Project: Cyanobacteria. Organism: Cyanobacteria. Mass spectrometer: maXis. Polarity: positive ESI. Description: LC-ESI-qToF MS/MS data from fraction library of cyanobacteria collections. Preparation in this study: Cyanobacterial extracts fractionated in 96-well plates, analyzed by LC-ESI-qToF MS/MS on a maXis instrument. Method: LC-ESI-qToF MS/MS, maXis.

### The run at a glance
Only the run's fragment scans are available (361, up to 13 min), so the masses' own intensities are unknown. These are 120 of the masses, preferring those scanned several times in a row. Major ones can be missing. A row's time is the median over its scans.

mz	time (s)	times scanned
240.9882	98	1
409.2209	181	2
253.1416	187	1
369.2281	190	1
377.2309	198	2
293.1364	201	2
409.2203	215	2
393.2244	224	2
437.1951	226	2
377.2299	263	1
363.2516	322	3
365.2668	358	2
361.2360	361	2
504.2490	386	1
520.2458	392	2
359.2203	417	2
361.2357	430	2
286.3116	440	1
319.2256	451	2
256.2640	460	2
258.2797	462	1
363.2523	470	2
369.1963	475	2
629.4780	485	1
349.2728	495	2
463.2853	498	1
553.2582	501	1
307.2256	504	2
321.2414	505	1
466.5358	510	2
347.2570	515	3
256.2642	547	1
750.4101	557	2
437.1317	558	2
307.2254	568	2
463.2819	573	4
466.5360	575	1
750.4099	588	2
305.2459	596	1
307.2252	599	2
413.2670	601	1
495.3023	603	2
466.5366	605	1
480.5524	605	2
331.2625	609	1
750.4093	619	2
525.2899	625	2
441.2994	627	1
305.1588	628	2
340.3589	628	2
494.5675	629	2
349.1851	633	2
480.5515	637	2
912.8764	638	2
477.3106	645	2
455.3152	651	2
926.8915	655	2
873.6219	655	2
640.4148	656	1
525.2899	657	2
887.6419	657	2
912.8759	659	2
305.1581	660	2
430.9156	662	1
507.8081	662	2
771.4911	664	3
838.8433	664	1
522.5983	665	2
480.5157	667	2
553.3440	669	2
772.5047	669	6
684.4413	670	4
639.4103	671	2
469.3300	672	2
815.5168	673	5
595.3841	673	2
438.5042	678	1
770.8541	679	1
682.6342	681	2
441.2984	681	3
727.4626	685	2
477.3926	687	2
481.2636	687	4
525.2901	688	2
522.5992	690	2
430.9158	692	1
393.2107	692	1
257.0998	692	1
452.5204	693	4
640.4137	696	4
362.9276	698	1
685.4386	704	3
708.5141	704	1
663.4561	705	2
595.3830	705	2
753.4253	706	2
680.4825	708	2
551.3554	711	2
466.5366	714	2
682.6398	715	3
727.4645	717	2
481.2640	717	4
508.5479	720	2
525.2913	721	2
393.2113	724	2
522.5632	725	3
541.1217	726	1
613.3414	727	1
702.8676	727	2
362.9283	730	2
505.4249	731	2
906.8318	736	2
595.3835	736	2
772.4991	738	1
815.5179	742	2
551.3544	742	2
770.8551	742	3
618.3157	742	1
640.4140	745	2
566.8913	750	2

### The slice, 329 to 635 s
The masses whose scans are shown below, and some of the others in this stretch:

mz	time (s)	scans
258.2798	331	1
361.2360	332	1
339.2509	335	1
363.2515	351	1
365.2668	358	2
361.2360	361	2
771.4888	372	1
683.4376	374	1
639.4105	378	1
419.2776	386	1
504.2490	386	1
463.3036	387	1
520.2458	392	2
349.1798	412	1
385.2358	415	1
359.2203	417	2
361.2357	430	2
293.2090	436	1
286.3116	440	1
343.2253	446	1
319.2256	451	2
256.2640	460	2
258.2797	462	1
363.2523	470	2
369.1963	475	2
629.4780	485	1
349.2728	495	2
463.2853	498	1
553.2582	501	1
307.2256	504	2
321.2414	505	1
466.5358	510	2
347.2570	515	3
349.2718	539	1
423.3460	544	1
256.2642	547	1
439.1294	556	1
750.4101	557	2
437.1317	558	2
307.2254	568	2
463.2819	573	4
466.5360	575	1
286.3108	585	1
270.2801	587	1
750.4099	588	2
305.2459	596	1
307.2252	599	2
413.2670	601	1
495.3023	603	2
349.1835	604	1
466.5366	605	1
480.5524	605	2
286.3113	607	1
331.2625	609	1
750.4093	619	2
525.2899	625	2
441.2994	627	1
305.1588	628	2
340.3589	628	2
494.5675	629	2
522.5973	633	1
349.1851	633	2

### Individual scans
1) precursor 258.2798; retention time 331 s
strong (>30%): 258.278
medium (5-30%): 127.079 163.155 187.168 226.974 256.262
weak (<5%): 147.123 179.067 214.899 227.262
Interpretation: Ion formula probably C16H36NO+. This scan alone may not settle the call.

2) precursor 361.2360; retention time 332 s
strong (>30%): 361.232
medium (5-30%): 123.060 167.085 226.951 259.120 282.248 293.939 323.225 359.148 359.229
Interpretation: Ion formula probably C22H33O4+. This scan alone may not settle the call.

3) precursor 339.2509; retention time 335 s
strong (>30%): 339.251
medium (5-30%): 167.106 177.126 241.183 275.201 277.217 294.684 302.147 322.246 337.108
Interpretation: Ion formula probably C20H35O4+. This scan alone may not settle the call.

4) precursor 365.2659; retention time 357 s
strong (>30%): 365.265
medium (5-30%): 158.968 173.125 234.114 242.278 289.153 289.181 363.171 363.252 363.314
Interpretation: The ion is C20H38NaO4+. Another ion of the same compound would help confirm this.

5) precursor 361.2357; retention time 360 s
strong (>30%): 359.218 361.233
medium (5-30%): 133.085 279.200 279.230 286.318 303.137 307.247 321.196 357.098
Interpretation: Ion formula probably C22H33O4+. This scan alone may not settle the call.

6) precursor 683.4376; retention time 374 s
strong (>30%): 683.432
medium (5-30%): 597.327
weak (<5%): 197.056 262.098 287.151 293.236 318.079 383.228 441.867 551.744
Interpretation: Ion formula probably C35H64NaO11+. Another ion of the same compound would help confirm this.

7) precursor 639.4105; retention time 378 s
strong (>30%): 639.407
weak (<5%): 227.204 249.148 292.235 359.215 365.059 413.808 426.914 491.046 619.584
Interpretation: Ion formula probably C33H60NaO10+. Another ion of the same compound would help confirm this.

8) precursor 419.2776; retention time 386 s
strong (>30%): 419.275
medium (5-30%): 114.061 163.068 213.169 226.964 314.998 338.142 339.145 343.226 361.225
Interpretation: The ion is C23H40NaO5+. Another ion of the same compound would help confirm this.

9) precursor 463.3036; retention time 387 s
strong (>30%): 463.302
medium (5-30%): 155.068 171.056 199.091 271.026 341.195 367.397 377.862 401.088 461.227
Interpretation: Ion formula probably C25H44NaO6+. Another ion of the same compound would help confirm this.

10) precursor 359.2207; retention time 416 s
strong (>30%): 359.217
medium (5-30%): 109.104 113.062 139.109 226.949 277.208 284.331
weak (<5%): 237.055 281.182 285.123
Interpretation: Ion formula probably C20H32NaO4+. Another ion of the same compound would help confirm this.

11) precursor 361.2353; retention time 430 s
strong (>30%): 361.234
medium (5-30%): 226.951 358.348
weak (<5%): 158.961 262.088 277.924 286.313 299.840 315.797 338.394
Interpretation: Ion formula probably C20H34NaO4+. This scan alone may not settle the call.

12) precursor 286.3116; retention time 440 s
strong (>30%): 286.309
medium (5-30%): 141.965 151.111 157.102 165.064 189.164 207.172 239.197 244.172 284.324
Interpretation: Ion formula probably C18H40NO+. This scan alone may not settle the call.

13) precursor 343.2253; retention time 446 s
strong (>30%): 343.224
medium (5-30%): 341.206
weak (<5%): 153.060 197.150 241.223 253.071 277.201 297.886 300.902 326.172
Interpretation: Ion formula probably C22H31O3+. This scan alone may not settle the call.

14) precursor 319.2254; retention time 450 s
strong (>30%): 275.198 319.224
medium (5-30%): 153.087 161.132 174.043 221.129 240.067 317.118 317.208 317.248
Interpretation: Ion formula probably C20H31O3+. This scan alone may not settle the call.

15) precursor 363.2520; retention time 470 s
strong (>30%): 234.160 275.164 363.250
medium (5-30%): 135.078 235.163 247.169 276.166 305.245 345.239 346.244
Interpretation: C20H36NaO4+; most likely C20H36O4 as [M+Na]+. No structure assigned. This scan alone may not settle the call. (p = 0.88).
Assigned peaks: 363.250 = precursor; 345.239 = C20H34NaO3+ loss of H2O; 275.164 = C15H24NaO3+ loss of C5H12O; 247.169 = C14H24NaO2+ loss of C6H12O2; 135.078 = C7H12NaO+

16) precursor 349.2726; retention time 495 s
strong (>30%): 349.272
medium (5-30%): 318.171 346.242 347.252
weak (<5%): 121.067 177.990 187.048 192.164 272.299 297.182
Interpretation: Ion formula probably C22H37O3+. This scan alone may not settle the call.

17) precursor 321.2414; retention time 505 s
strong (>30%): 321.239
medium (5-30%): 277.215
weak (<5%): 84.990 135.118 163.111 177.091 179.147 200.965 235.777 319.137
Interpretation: Ion formula probably C20H33O3+. This scan alone may not settle the call.

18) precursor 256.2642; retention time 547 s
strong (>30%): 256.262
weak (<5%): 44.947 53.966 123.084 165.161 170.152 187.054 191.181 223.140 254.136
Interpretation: The ion is C16H34NO+. This scan alone may not settle the call.

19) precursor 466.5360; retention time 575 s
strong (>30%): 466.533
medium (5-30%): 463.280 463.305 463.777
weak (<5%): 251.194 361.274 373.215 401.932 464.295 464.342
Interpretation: Ion formula probably C32H68N+. This scan alone may not settle the call.

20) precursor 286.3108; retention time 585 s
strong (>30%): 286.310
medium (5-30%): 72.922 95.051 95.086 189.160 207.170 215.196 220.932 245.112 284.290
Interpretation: Ion formula probably C18H40NO+. This scan alone may not settle the call.

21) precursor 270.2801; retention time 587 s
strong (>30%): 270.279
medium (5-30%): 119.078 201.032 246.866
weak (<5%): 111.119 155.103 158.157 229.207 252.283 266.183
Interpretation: Ion formula probably C17H36NO+. This scan alone may not settle the call.

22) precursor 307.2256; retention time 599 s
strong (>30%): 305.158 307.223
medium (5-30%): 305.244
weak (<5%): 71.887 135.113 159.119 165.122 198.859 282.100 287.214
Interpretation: Ion formula probably C19H31O3+. This scan alone may not settle the call.

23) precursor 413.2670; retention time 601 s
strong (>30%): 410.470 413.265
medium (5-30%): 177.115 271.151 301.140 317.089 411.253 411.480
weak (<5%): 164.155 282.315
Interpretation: Ion formula probably C24H38NaO4+. This scan alone may not settle the call.

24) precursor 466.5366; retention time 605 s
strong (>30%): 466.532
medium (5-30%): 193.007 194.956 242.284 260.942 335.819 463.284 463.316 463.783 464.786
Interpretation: Ion formula probably C32H68N+. This scan alone may not settle the call.

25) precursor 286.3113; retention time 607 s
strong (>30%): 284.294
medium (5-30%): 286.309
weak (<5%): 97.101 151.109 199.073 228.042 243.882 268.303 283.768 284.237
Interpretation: Ion formula probably C18H40NO+. This scan alone may not settle the call.

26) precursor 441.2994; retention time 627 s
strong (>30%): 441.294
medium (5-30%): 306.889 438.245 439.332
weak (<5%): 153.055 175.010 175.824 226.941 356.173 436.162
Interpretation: Ion formula probably C26H42NaO4+. This scan alone may not settle the call.

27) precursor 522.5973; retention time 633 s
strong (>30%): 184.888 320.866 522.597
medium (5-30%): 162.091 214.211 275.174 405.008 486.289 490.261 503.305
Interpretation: Ion formula probably C36H76N+. Some main peaks are unassigned, so the spectrum may be mixed.

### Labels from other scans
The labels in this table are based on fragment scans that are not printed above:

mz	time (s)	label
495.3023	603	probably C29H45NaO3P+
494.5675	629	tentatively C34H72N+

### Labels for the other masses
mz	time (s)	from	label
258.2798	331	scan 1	tentatively C16H36NO+
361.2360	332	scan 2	tentatively C22H33O4+
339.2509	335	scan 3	tentatively C20H35O4+
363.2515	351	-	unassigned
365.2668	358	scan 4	probably C20H38NaO4+
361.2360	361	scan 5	tentatively C22H33O4+
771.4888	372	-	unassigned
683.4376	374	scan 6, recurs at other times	tentatively C35H64NaO11+ (perhaps background, or a peak's tail)
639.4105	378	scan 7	tentatively C33H60NaO10+
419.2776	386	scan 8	probably C23H40NaO5+
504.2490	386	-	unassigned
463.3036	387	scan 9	tentatively C25H44NaO6+
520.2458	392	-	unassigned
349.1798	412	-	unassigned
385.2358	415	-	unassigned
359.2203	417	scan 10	tentatively C20H32NaO4+
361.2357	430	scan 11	tentatively C20H34NaO4+
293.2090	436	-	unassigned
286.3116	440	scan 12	tentatively C18H40NO+
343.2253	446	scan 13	tentatively C22H31O3+
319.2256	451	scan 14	tentatively C20H31O3+
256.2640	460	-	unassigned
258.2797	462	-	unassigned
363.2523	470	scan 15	probably C20H36O4 [M+Na]+
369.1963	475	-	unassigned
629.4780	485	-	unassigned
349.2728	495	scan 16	tentatively C22H37O3+
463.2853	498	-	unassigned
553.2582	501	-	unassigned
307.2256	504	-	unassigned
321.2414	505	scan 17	tentatively C20H33O3+
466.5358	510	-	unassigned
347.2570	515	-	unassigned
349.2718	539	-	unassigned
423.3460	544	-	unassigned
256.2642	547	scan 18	probably C16H34NO+
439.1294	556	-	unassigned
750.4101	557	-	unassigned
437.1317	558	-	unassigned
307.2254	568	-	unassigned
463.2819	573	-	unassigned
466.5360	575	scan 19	tentatively C32H68N+
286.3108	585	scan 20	tentatively C18H40NO+
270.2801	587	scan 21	tentatively C17H36NO+
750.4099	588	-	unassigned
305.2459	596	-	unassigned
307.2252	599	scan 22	tentatively C19H31O3+
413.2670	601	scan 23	tentatively C24H38NaO4+
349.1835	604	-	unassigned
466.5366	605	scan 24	tentatively C32H68N+
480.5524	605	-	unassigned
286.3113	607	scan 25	tentatively C18H40NO+
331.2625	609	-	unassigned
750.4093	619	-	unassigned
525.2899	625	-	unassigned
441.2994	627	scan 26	tentatively C26H42NaO4+
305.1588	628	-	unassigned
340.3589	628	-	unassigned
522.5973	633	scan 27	tentatively C36H76N+ (the spectrum may be mixed)
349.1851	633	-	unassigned